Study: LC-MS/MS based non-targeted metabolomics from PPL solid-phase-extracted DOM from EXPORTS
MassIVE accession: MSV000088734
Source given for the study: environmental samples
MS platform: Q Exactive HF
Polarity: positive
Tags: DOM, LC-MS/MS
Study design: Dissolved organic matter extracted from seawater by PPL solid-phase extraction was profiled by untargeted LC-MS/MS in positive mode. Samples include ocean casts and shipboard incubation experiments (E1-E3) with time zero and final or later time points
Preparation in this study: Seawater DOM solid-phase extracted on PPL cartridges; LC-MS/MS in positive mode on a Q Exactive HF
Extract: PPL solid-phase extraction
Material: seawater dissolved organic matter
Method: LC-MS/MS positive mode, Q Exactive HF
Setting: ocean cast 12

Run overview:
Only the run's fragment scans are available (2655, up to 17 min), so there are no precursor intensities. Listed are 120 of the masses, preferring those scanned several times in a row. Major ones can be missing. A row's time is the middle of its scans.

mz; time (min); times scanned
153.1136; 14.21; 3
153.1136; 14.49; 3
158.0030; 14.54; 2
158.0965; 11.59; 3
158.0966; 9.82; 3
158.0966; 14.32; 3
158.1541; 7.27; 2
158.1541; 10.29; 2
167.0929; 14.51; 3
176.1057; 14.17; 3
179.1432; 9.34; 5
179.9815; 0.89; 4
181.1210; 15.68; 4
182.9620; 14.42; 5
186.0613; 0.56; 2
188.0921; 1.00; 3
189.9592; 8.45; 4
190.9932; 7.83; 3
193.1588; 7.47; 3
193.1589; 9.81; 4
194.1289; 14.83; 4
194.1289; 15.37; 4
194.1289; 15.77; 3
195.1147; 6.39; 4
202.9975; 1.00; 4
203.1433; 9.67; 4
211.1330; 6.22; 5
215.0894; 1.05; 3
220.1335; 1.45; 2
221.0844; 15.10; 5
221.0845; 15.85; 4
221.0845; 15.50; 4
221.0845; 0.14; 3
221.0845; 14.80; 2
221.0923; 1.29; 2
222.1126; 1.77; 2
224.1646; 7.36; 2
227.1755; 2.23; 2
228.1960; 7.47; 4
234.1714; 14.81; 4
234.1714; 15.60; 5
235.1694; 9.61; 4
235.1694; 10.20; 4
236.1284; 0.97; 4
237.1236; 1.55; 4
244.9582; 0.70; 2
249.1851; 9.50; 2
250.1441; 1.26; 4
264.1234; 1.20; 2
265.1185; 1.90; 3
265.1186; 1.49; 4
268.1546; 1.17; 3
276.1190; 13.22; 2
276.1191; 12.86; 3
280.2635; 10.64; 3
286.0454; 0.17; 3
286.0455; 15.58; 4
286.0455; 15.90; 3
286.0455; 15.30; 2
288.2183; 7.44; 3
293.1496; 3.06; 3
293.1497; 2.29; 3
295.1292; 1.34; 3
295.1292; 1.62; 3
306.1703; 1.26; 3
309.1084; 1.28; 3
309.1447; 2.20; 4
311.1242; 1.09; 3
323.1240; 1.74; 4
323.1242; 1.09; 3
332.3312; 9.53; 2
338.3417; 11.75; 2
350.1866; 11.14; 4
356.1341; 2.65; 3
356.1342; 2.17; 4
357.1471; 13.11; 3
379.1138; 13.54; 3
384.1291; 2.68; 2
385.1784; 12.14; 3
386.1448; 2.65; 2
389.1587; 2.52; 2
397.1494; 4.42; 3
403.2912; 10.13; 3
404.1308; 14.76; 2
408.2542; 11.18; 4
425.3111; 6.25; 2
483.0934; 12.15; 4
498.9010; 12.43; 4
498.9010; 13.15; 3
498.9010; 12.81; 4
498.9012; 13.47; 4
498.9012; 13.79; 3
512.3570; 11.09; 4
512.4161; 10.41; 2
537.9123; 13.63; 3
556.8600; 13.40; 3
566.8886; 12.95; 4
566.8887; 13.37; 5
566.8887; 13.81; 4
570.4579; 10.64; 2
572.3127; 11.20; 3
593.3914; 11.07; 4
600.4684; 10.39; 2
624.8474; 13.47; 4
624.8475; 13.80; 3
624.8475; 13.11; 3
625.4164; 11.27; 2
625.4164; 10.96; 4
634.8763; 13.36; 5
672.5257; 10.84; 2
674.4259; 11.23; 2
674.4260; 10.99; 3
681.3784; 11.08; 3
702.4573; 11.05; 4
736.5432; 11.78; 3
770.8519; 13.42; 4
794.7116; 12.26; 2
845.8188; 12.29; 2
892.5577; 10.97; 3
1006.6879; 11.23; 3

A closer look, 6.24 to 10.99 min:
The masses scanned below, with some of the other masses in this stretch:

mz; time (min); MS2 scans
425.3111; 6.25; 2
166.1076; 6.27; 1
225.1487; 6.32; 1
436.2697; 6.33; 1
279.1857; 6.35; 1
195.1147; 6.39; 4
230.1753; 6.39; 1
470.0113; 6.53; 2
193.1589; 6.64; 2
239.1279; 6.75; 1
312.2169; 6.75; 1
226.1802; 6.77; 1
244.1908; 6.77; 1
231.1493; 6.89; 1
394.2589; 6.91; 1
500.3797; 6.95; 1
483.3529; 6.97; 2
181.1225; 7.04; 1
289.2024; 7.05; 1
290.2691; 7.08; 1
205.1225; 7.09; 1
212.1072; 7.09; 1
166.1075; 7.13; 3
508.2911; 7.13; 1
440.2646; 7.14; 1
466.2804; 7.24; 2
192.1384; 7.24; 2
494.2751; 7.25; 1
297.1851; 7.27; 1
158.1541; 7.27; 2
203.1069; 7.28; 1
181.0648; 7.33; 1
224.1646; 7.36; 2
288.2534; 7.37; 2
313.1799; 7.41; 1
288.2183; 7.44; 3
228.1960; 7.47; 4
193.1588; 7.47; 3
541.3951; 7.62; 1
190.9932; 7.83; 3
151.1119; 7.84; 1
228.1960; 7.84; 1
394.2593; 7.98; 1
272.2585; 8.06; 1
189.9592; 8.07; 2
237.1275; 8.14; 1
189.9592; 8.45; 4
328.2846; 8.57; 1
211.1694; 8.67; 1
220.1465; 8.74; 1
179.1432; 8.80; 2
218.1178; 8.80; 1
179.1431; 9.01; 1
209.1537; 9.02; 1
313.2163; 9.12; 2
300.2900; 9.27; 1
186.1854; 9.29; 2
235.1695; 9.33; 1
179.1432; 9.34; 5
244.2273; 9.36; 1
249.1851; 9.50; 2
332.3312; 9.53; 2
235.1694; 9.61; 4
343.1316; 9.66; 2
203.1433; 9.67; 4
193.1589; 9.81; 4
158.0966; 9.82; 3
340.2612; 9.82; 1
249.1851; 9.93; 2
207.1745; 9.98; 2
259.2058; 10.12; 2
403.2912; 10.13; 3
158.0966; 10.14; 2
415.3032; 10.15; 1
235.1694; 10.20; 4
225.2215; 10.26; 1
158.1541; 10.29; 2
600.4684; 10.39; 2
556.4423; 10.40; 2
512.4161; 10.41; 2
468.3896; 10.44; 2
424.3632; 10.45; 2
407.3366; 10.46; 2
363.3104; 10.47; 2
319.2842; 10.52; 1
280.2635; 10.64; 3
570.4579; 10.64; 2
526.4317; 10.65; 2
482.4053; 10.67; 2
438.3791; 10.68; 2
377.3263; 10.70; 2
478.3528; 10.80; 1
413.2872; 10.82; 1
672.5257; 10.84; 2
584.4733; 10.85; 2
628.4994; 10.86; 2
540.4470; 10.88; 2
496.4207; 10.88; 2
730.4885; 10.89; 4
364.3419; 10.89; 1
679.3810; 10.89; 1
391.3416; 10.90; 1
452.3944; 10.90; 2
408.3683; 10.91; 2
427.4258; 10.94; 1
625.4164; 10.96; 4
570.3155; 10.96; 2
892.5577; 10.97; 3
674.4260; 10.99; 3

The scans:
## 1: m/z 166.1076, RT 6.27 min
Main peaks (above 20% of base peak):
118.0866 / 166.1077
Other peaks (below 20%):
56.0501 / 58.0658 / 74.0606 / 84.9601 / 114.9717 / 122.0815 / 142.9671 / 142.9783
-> Composition C6H16NO4+; not identified further.
Ranked candidates for C6H15NO4 [M+H]+:
  2-hydroxy-N,N-bis(2-hydroxyethyl)ethanamine oxide, [O-][N+](CCO)(CCO)CCO (45%)
  other (55%)
Assigned peaks:
  56.0501 = C3H6N+
  58.0658 = C3H8N+
  74.0606 = C3H8NO+
  118.0866 = C5H12NO2+
  122.0815 = C4H12NO3+
  166.1077 = precursor

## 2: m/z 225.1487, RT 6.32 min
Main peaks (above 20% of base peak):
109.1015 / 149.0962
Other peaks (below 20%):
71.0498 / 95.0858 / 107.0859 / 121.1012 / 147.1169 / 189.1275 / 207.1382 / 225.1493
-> Likely formula C13H20O3 ([M+H]+, ion C13H21O3+).
Assigned peaks:
  71.0498 = C4H7O+
  95.0858 = C7H11+
  107.0859 = C8H11+
  109.1015 = C8H13+
  121.1012 = C9H13+
  147.1169 = C11H15+
  149.0962 = C10H13O+
  189.1275 = C13H17O+
  207.1382 = C13H19O2+
  225.1493 = precursor

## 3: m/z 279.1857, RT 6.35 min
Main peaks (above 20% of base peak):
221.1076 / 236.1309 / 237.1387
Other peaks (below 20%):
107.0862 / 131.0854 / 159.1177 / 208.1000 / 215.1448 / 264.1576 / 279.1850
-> Likely formula C19H22N2 ([M+H]+, ion C19H23N2+).
Ranked candidates for C19H22N2 [M+H]+:
  CCN(c1ccc(-c2cc3ccccc3[nH]2)cc1)C(C)C (in silico) (10%)
  other (90%)
Assigned peaks:
  107.0862 = C8H11+
  131.0854 = C10H11+
  159.1177 = C12H15+
  208.1000 = C14H12N2+•
  221.1076 = C15H13N2+
  236.1309 = C16H16N2+•
  237.1387 = C16H17N2+
  279.1850 = precursor

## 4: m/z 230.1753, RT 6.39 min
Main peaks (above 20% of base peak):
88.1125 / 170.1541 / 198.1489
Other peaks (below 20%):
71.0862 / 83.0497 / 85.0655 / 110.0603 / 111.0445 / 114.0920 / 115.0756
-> Likely formula C12H23NO3 ([M+H]+, ion C12H24NO3+). Class: Fatty Acyls.
Assigned peaks:
  71.0862 = C5H11+
  85.0655 = C5H9O+
  88.1125 = C5H14N+
  111.0445 = C6H7O2+
  114.0920 = C6H12NO+
  115.0756 = C6H11O2+
  170.1541 = C10H20NO+
  198.1489 = C11H20NO2+

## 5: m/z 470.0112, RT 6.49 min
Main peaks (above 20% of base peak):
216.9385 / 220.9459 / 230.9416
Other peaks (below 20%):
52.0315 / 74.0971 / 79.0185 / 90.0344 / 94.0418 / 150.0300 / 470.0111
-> Putatively Iodonitrotetrazolium (C19H13IN5O2, [M]+): [N+](=O)([O-])c1ccc(-[n+]2nc(-c3ccccc3)nn2-c2ccc(I)cc2)cc1. Belongs to Azoles.

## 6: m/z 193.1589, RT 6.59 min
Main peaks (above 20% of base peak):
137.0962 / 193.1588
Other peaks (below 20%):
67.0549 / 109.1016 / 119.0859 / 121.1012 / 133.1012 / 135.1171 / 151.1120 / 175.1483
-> Level 3: related to the [M+H]+ ion of Cashmeran, CC1C(C)(C)C2=C(C(=O)CCC2)C1(C)C, with -CH2 (-14.0157 Da). Likely C13H20O, observed as [M+H]+. Suggests one CH2 fewer (demethylated form or lower homolog). The link is tentative.
Assigned peaks:
  67.0549 = C5H7+
  109.1016 = C8H13+
  119.0859 = C9H11+
  121.1012 = C9H13+
  133.1012 = C10H13+
  135.1171 = C10H15+
  137.0962 = C9H13O+
  151.1120 = C10H15O+
  175.1483 = C13H19+
  193.1588 = precursor

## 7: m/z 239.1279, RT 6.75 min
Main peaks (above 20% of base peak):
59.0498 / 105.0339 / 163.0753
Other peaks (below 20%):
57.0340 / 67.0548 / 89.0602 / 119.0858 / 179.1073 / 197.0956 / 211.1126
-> Likely formula C13H18O4 ([M+H]+, ion C13H19O4+).
Ranked candidates for C13H18O4 [M+H]+:
  2-[2-(2-methoxyethoxy)ethoxy]-1-phenylethanone, COCCOCCOCC(=O)c1ccccc1 (14%)
  1-(2-hydroxypropoxy)propan-2-yl benzoate, CC(O)COCC(C)OC(=O)c1ccccc1 (9%)
  other (77%)
Assigned peaks:
  57.0340 = C3H5O+
  59.0498 = C3H7O+
  67.0548 = C5H7+
  89.0602 = C4H9O2+
  105.0339 = C7H5O+
  119.0858 = C9H11+
  163.0753 = C10H11O2+
  179.1073 = C11H15O2+

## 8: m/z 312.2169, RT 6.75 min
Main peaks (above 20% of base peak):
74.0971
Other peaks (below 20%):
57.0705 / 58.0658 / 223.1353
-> Composition C17H30NO4+; not identified further.
Assigned peaks:
  57.0705 = C4H9+

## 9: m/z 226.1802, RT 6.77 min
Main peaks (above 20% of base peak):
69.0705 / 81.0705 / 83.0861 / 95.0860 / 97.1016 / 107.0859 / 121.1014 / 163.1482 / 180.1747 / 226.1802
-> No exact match. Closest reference: FA 13:1;O2 ([M+H-H2O]+ 227.1642), shifted by -0.9840 (+HN -O). Ion formula C13H24NO2+. Suggests O replaced by NH (such as acid to amide). Treat the relationship as a lead only.
Assigned peaks:
  69.0705 = C5H9+
  81.0705 = C6H9+
  83.0861 = C6H11+
  95.0860 = C7H11+
  97.1016 = C7H13+
  107.0859 = C8H11+
  121.1014 = C9H13+
  163.1482 = C12H19+
  180.1747 = C12H22N+
  226.1802 = precursor

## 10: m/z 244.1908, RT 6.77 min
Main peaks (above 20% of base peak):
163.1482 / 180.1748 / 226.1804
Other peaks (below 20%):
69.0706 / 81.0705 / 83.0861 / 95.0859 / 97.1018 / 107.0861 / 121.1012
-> Likely formula C13H25NO3 ([M+H]+, ion C13H26NO3+). Class: Fatty Acyls.
Ranked candidates for C13H25NO3 [M+H]+:
  13-amino-13-oxotridecanoic acid, NC(=O)CCCCCCCCCCCC(=O)O (in silico) (21%)
  other (79%)
Assigned peaks:
  69.0706 = C5H9+
  81.0705 = C6H9+
  83.0861 = C6H11+
  95.0859 = C7H11+
  97.1018 = C7H13+
  107.0861 = C8H11+
  121.1012 = C9H13+
  163.1482 = C12H19+
  180.1748 = C12H22N+
  226.1804 = C13H24NO2+

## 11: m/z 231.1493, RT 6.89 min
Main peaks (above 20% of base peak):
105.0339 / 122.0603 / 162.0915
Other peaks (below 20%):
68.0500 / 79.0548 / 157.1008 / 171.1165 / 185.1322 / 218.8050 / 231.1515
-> Likely formula C14H18N2O ([M+H]+, ion C14H19N2O+). Class: Benzene and substituted derivatives.
Assigned peaks:
  68.0500 = C4H6N+
  79.0548 = C6H7+
  105.0339 = C7H5O+
  122.0603 = C7H8NO+
  157.1008 = C12H13+
  162.0915 = C10H12NO+
  171.1165 = C13H15+
  231.1515 = precursor

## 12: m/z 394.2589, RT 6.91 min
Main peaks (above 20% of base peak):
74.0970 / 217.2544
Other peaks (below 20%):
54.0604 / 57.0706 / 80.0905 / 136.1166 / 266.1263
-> Composition C22H36NO5+; not identified further.
Assigned peaks:
  57.0706 = C4H9+
  74.0970 = C4H12N+

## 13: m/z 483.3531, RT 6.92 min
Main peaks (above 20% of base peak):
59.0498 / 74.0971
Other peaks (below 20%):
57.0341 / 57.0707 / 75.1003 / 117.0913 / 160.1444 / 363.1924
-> [M+H]+ of C24H50O9; probably PPG (8), CC(O)COC(C)COC(C)COC(C)COC(C)COC(C)COC(C)COC(C)CO or a near isomer. Class: Organooxygen compounds.
Ranked candidates for C24H50O9 [M+H]+:
  PPG (8), CC(O)COC(C)COC(C)COC(C)COC(C)COC(C)COC(C)COC(C)CO (43%)
  CC(O)COC(C)COC(C)COC(C)COCC(C)OCC(C)OCC(C)OCC(C)O (6%)
  other (51%)
Assigned peaks:
  57.0341 = C3H5O+
  57.0707 = C4H9+
  59.0498 = C3H7O+
  117.0913 = C6H13O2+

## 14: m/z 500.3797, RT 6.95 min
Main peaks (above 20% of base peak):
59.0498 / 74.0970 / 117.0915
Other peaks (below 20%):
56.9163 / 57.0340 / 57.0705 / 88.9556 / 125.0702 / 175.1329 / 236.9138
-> Appears at about the same time as scan 13, and together they fit one molecule, C24H50O9, as [M+H]+ there and [M+NH4]+ here. So this ion is probably C24H54NO9+.
Assigned peaks:
  57.0340 = C3H5O+
  57.0705 = C4H9+
  59.0498 = C3H7O+
  117.0915 = C6H13O2+
  175.1329 = C9H19O3+

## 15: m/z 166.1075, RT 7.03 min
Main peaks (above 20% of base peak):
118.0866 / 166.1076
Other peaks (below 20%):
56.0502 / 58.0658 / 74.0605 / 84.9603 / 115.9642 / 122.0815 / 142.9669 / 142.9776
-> Composition C6H16NO4+; not identified further.
Ranked candidates for C6H15NO4 [M+H]+:
  2-hydroxy-N,N-bis(2-hydroxyethyl)ethanamine oxide, [O-][N+](CCO)(CCO)CCO (48%)
  other (52%)
Assigned peaks:
  56.0502 = C3H6N+
  58.0658 = C3H8N+
  74.0605 = C3H8NO+
  118.0866 = C5H12NO2+
  122.0815 = C4H12NO3+
  166.1076 = precursor

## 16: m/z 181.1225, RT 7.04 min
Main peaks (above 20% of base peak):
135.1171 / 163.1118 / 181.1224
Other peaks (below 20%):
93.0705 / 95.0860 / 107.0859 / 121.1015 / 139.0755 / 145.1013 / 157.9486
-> C11H16O2, seen as [M+H]+. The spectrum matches Dihydroactinidiolide, C1CCC(C)(C)C2=CC(=O)OC12C (MSI level 2). (Organoheterocyclic compounds / Benzofurans).
Assigned peaks:
  93.0705 = C7H9+
  95.0860 = C7H11+
  107.0859 = C8H11+
  121.1015 = C9H13+
  135.1171 = C10H15+
  139.0755 = C8H11O2+
  145.1013 = C11H13+
  163.1118 = C11H15O+
  181.1224 = precursor

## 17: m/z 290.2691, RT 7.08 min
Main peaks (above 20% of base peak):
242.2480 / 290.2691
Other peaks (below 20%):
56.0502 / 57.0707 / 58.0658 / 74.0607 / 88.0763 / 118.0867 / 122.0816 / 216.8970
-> Composition C16H36NO3+; not identified further. Class: Organonitrogen compounds.
Assigned peaks:
  56.0502 = C3H6N+
  57.0707 = C4H9+
  58.0658 = C3H8N+
  74.0607 = C3H8NO+
  88.0763 = C4H10NO+
  118.0867 = C5H12NO2+
  122.0816 = C4H12NO3+
  242.2480 = C15H32NO+
  290.2691 = precursor

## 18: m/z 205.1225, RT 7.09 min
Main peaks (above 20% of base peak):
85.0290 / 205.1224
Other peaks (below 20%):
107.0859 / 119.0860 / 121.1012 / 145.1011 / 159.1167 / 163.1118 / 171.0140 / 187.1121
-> Composition C13H17O2+; not identified further.
Assigned peaks:
  85.0290 = C4H5O2+
  107.0859 = C8H11+
  119.0860 = C9H11+
  121.1012 = C9H13+
  145.1011 = C11H13+
  159.1167 = C12H15+
  163.1118 = C11H15O+
  187.1121 = C13H15O+
  205.1224 = precursor

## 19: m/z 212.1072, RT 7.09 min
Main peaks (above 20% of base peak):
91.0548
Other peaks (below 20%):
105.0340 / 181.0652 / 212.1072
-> Composition C14H14NO+; not identified further. Class: Benzene and substituted derivatives.
Assigned peaks:
  91.0548 = C7H7+
  105.0340 = C7H5O+
  212.1072 = precursor

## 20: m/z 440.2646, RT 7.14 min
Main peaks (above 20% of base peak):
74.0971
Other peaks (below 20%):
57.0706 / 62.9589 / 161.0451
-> Tentative composition C23H38NO7+.
Ranked candidates for C23H37NO7 [M+H]+:
  CC(C)CNC(=O)CCC(=O)OC1OC2OC3(C)CCC4C(C)CCC(C1C)C24OO3 (28%)
  other (72%)
Assigned peaks:
  57.0706 = C4H9+
  74.0971 = C4H12N+

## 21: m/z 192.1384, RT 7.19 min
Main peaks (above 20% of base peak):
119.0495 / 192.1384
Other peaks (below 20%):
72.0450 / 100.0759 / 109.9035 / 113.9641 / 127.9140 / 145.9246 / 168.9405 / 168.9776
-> Composition C12H18NO+; not identified further. Class: Benzene and substituted derivatives.
Assigned peaks:
  72.0450 = C3H6NO+
  100.0759 = C5H10NO+
  119.0495 = C8H7O+
  192.1384 = precursor

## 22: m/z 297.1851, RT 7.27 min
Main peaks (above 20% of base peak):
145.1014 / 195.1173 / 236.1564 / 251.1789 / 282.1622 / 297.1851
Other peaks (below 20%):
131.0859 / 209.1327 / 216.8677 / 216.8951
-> Composition C20H25O2+; not identified further. Class: Prenol lipids.
Assigned peaks:
  131.0859 = C10H11+
  145.1014 = C11H13+
  195.1173 = C15H15+
  209.1327 = C16H17+
  236.1564 = C18H20+•
  282.1622 = C19H22O2+•
  297.1851 = precursor

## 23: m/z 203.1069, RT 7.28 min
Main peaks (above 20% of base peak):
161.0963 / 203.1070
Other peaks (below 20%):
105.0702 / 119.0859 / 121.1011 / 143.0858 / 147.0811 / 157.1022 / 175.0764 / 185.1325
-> Composition C13H15O2+; not identified further.
Assigned peaks:
  105.0702 = C8H9+
  119.0859 = C9H11+
  121.1011 = C9H13+
  143.0858 = C11H11+
  147.0811 = C10H11O+
  157.1022 = C12H13+
  161.0963 = C11H13O+
  175.0764 = C11H11O2+
  203.1070 = precursor

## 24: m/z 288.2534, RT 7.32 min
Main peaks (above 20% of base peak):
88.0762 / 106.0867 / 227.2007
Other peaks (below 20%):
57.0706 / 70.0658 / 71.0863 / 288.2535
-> Neutral formula C16H33NO3 ([M+H]+); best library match Lauryl diethanolamide, SMILES CCCCCCCCCCCC(=O)N(CCO)CCO. Chain, branch and double-bond positions are not determined. Belongs to Lipids and lipid-like molecules > Fatty Acyls.
Assigned peaks:
  70.0658 = C4H8N+
  71.0863 = C5H11+
  88.0762 = C4H10NO+
  106.0867 = C4H12NO2+
  227.2007 = C14H27O2+
  288.2535 = precursor

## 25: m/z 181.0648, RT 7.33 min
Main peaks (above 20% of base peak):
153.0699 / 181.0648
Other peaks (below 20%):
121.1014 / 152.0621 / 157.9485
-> Composition C13H9O+; not identified further.
Assigned peaks:
  152.0621 = C12H8+•
  153.0699 = C12H9+
  181.0648 = precursor

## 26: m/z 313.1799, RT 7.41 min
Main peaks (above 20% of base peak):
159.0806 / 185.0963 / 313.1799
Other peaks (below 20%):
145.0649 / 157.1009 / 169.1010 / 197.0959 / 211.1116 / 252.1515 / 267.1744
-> Composition C20H25O3+; not identified further. Class: Prenol lipids.
Assigned peaks:
  145.0649 = C10H9O+
  157.1009 = C12H13+
  159.0806 = C11H11O+
  169.1010 = C13H13+
  185.0963 = C13H13O+
  197.0959 = C14H13O+
  211.1116 = C15H15O+
  267.1744 = C19H23O+
  313.1799 = precursor

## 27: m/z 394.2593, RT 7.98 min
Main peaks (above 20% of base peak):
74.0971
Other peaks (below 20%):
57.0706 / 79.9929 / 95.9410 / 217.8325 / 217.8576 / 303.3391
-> Composition C22H36NO5+; not identified further. This scan alone may not settle the call.
Assigned peaks:
  57.0706 = C4H9+
  74.0971 = C4H12N+

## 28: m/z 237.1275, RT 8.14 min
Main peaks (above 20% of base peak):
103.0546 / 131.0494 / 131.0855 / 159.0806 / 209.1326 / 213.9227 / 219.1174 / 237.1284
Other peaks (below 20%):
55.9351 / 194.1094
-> Likely formula C17H16O ([M+H]+, ion C17H17O+).
Assigned peaks:
  103.0546 = C8H7+
  131.0494 = C9H7O+
  131.0855 = C10H11+
  159.0806 = C11H11O+
  194.1094 = C15H14+•
  209.1326 = C16H17+
  219.1174 = C17H15+
  237.1284 = precursor

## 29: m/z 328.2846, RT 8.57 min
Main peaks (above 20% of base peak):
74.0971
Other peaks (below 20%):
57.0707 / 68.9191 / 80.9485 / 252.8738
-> Likely formula C19H37NO3 ([M+H]+, ion C19H38NO3+).
Assigned peaks:
  57.0707 = C4H9+
  74.0971 = C4H12N+

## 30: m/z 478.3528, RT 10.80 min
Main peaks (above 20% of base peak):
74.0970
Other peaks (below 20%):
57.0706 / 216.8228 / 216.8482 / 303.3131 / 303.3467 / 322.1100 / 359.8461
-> Tentative formulas, best first: C28H48NO5+, score 0.74. The first would be C28H47NO5 as [M+H]+. If C28H48NO5+: fragments: 74.0970 C4H12N+, 57.0706 C4H9+.

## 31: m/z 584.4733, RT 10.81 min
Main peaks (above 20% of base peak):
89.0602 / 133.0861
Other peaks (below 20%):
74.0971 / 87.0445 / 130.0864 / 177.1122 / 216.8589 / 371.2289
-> [M+NH4]+ of C30H62O9; a weak lead is CCCCCCCCCCCCCCOCCOCCOCCOCCOCCOCCOCCOCCO or something close to it. Class: Organooxygen compounds.
Assigned peaks:
  89.0602 = C4H9O2+
  133.0861 = C6H13O3+
  177.1122 = C8H17O4+

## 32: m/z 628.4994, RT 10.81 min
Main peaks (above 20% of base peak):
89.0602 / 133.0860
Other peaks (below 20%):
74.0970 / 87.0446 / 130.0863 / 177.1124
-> [M+NH4]+ of C32H66O10; a weak lead is CCCCCCCCCCCCCCOCCOCCOCCOCCOCCOCCOCCOCCOCCO or something close to it. Class: Organooxygen compounds.
Assigned peaks:
  87.0446 = C4H7O2+
  89.0602 = C4H9O2+
  133.0860 = C6H13O3+
  177.1124 = C8H17O4+

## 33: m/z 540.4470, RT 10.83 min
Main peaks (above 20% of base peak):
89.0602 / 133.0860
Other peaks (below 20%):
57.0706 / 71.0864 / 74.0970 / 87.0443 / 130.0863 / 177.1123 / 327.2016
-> [M+NH4]+ of C28H58O8; a weak lead is CCCCCCCCCCCCCCOCCOCCOCCOCCOCCOCCOCCO or something close to it. Class: Organooxygen compounds.
Assigned peaks:
  327.2016 = C14H31O8+

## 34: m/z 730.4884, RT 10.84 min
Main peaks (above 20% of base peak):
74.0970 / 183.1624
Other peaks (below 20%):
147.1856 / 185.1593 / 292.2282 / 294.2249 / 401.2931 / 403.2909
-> Fragments with one fitting formula: 74.0970 C4H12N+. Tentative formulas, best first: C42H68NO9+, score 0.33.

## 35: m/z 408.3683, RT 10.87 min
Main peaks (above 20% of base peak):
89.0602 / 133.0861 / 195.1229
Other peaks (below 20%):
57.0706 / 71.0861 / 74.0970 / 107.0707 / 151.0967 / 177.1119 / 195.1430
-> [M+NH4]+ of C22H46O5; a weak lead is 2-[2-[2-(2-tetradecoxyethoxy)ethoxy]ethoxy]ethanol, CCCCCCCCCCCCCCOCCOCCOCCOCCO or something close to it. Class: Organooxygen compounds.
Assigned peaks:
  107.0707 = C4H11O3+
  151.0967 = C6H15O4+
  195.1229 = C8H19O5+

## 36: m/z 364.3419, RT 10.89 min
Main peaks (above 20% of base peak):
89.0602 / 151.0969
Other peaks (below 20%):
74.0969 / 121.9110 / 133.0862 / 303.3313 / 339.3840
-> Likely formula C20H42O4 ([M+NH4]+, ion C20H46NO4+).
Ranked candidates for C20H42O4 [M+NH4]+:
  2-[2-(2-tetradecoxyethoxy)ethoxy]ethanol, CCCCCCCCCCCCCCOCCOCCOCCO (51%)
  2-[2-(2-tetradecan-2-yloxyethoxy)ethoxy]ethanol, CCCCCCCCCCCCC(C)OCCOCCOCCO (5%)
  other (44%)
Assigned peaks:
  151.0969 = C6H15O4+

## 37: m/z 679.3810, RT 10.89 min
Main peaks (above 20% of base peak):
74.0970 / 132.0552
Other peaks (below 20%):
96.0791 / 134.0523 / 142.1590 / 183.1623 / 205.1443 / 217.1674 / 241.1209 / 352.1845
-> Fragments with one fitting formula: 142.1590 C9H20N+, 74.0970 C4H12N+.

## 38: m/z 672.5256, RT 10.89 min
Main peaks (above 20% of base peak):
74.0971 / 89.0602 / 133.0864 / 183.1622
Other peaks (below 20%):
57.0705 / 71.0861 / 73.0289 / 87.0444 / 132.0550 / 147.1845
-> Tentative composition C34H74NO11+. Class: Organooxygen compounds.
Assigned peaks:
  57.0705 = C4H9+
  71.0861 = C5H11+
  73.0289 = C3H5O2+
  87.0444 = C4H7O2+
  89.0602 = C4H9O2+
  133.0864 = C6H13O3+

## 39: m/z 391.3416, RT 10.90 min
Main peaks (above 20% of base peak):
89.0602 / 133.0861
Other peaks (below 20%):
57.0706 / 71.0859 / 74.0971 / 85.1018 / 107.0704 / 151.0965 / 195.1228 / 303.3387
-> Appears at about the same time as scan 35, and the two masses fit one molecule, C22H46O5, as [M+NH4]+ there and [M+H]+ here. [M+H]+ of C22H46O5; probably 2-[2-[2-(2-tetradecoxyethoxy)ethoxy]ethoxy]ethanol, CCCCCCCCCCCCCCOCCOCCOCCOCCO or a near isomer. Class: Organooxygen compounds.
Assigned peaks:
  57.0706 = C4H9+
  71.0859 = C5H11+
  85.1018 = C6H13+
  107.0704 = C4H11O3+
  151.0965 = C6H15O4+
  195.1228 = C8H19O5+

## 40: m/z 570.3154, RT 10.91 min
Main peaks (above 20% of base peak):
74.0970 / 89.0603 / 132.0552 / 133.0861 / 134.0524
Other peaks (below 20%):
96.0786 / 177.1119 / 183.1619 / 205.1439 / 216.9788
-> Fragments with one fitting formula: 133.0861 C6H13O3+, 89.0603 C4H9O2+, 74.0970 C4H12N+. Commonly read as 133.0861 (polyethylene glycol unit), 89.0603 (polyethylene glycol unit), though other structures fit.

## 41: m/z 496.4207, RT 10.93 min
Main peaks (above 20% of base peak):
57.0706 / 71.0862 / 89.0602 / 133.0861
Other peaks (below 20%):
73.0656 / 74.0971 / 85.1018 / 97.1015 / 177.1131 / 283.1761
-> [M+NH4]+ of C26H54O7; a weak lead is 3,6,9,12,15,18-Hexaoxadotriacontan-1-ol, CCCCCCCCCCCCCCOCCOCCOCCOCCOCCOCCO or something close to it. Class: Organooxygen compounds.
Assigned peaks:
  57.0706 = C4H9+
  71.0862 = C5H11+
  73.0656 = C4H9O+
  85.1018 = C6H13+
  283.1761 = C12H27O7+

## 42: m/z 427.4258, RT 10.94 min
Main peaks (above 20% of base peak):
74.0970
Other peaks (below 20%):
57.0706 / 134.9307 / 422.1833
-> Tentative composition C26H55N2O2+.
Ranked candidates for C26H51NO2 [M+NH4]+:
  6,6-didecoxyhexanenitrile, CCCCCCCCCCOC(CCCCC#N)OCCCCCCCCCC (10%)
  N,N-dibutyl-8-(3-octyloxiran-2-yl)octanamide, CCCCCCCCC1OC1CCCCCCCC(=O)N(CCCC)CCCC (4%)
  other (86%)
Assigned peaks:
  57.0706 = C4H9+
  74.0970 = C4H12N+

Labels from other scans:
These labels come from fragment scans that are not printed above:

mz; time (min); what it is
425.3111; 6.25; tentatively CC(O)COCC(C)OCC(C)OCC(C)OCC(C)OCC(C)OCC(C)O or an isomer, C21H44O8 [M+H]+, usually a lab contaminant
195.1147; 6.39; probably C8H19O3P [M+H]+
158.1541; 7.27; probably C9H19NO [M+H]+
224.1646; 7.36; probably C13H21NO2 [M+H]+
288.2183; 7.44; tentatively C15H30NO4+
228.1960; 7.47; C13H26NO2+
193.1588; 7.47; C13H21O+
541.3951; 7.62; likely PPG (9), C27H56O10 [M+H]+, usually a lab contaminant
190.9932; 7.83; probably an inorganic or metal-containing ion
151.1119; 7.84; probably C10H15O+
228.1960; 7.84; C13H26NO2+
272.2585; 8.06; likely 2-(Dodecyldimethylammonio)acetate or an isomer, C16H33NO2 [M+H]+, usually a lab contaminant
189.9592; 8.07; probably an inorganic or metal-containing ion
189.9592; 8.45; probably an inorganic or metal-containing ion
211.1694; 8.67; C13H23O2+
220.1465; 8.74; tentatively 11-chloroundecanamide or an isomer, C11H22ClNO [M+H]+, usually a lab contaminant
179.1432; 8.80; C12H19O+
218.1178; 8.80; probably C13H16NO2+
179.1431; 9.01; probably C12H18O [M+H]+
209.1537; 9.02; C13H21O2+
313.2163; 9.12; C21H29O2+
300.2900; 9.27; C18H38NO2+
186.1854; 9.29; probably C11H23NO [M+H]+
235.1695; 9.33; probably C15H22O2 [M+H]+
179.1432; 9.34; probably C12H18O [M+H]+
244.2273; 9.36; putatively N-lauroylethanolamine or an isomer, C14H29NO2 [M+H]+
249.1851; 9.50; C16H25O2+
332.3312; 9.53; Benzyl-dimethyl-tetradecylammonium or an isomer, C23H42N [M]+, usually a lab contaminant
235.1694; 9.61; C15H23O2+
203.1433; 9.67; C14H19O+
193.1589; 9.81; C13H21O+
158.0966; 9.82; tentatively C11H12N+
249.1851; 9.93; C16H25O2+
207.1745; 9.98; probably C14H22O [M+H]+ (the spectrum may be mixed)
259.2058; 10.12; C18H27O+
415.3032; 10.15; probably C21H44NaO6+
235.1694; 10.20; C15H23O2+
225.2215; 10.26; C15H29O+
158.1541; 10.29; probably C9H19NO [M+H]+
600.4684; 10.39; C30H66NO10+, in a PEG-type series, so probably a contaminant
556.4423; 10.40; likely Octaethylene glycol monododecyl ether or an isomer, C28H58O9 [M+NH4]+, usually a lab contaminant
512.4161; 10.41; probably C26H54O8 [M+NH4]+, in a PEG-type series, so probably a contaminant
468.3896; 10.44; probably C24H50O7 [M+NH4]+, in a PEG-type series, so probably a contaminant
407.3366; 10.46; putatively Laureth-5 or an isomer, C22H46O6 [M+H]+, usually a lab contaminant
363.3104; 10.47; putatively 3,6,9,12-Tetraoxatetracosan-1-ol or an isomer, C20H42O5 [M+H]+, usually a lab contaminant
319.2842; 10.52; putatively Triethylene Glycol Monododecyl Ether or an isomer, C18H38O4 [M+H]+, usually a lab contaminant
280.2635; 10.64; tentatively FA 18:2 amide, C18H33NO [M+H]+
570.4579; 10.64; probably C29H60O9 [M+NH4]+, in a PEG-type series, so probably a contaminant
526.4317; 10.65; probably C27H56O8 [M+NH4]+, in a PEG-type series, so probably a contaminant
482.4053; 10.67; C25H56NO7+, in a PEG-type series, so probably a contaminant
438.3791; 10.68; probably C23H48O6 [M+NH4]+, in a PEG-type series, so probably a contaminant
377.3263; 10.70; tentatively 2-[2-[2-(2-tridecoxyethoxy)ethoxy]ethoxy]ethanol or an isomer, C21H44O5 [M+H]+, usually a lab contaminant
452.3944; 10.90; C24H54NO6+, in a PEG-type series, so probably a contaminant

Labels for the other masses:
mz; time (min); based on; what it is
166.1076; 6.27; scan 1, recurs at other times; C6H16NO4+ (perhaps background, or a peak's tail)
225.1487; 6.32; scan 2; probably C13H20O3 [M+H]+
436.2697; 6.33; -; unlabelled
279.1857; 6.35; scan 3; probably C19H22N2 [M+H]+
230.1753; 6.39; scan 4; probably C12H23NO3 [M+H]+
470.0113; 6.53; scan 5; putatively Iodonitrotetrazolium, C19H13IN5O2 [M]+
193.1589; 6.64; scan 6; probably C13H20O [M+H]+
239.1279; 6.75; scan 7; probably C13H18O4 [M+H]+
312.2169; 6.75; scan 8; C17H30NO4+
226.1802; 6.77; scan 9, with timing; probably [M+H-H2O]+ of the molecule that gives 244.1908 (C13H25NO3)
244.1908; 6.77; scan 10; probably C13H25NO3 [M+H]+
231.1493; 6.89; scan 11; probably C14H18N2O [M+H]+
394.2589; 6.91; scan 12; C22H36NO5+
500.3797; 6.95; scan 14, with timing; probably [M+NH4]+ of the molecule that gives 483.3529 (likely PPG (8) or an isomer), usually a lab contaminant
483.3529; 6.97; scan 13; likely PPG (8) or an isomer, C24H50O9 [M+H]+, usually a lab contaminant
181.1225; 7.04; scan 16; putatively Dihydroactinidiolide, C11H16O2 [M+H]+
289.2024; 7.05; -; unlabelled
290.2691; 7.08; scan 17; C16H36NO3+
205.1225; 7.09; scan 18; C13H17O2+
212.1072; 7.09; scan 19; C14H14NO+
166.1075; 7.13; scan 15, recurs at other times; C6H16NO4+ (perhaps background, or a peak's tail)
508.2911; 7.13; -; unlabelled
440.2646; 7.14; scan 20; tentatively C23H38NO7+
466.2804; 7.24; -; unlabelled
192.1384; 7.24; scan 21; C12H18NO+
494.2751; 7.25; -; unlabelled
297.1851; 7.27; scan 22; C20H25O2+
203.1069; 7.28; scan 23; C13H15O2+
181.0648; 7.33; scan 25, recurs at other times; C13H9O+ (perhaps background, or a peak's tail)
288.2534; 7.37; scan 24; putatively Lauryl diethanolamide or an isomer, C16H33NO3 [M+H]+, usually a lab contaminant
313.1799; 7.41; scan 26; C20H25O3+
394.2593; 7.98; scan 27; probably C22H36NO5+
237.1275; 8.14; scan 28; probably C17H16O [M+H]+
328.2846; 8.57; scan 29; probably C19H37NO3 [M+H]+
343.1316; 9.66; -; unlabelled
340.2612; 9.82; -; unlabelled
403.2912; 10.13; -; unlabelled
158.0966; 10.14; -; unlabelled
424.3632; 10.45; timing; probably [M+NH4]+ of the molecule that gives 407.3366 (putatively Laureth-5 or an isomer), usually a lab contaminant
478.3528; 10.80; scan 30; unlabelled
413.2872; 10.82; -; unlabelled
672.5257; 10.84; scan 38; tentatively C34H74NO11+, in a PEG-type series, so probably a contaminant
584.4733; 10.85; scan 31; tentatively CCCCCCCCCCCCCCOCCOCCOCCOCCOCCOCCOCCOCCO or an isomer, C30H62O9 [M+NH4]+, usually a lab contaminant
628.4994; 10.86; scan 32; tentatively CCCCCCCCCCCCCCOCCOCCOCCOCCOCCOCCOCCOCCOCCO or an isomer, C32H66O10 [M+NH4]+, usually a lab contaminant
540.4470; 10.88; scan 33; tentatively CCCCCCCCCCCCCCOCCOCCOCCOCCOCCOCCOCCO or an isomer, C28H58O8 [M+NH4]+, usually a lab contaminant
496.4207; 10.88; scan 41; tentatively 3,6,9,12,15,18-Hexaoxadotriacontan-1-ol or an isomer, C26H54O7 [M+NH4]+, usually a lab contaminant
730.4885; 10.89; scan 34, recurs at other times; unlabelled (perhaps background, or a peak's tail)
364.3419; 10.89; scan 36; probably C20H42O4 [M+NH4]+, in a PEG-type series, so probably a contaminant
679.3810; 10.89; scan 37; unlabelled
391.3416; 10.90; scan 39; likely 2-[2-[2-(2-tetradecoxyethoxy)ethoxy]ethoxy]ethanol or an isomer, C22H46O5 [M+H]+, usually a lab contaminant
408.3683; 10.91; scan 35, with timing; probably [M+NH4]+ of the molecule that gives 391.3416 (C22H46O5), usually a lab contaminant
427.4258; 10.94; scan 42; tentatively C26H55N2O2+
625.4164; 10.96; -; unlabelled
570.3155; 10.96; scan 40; unlabelled
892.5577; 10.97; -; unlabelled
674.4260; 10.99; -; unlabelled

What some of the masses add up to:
- At 6.77 min, 2 masses probably come from one molecule, C13H25NO3: 244.1908 [M+H]+ and 226.1802 [M+H-H2O]+.
- At 6.97 min, 2 masses probably come from one molecule, likely PPG (8) or an isomer (C24H50O9), usually a lab contaminant: 483.3529 [M+H]+ and 500.3797 [M+NH4]+.
- At 10.46 min, 2 masses probably come from one molecule, putatively Laureth-5 or an isomer (C22H46O6), usually a lab contaminant: 407.3366 [M+H]+ and 424.3632 [M+NH4]+.
- At 10.90 min, 2 masses probably come from one molecule, likely 2-[2-[2-(2-tetradecoxyethoxy)ethoxy]ethoxy]ethanol or an isomer (C22H46O5), usually a lab contaminant: 391.3416 [M+H]+ and 408.3683 [M+NH4]+.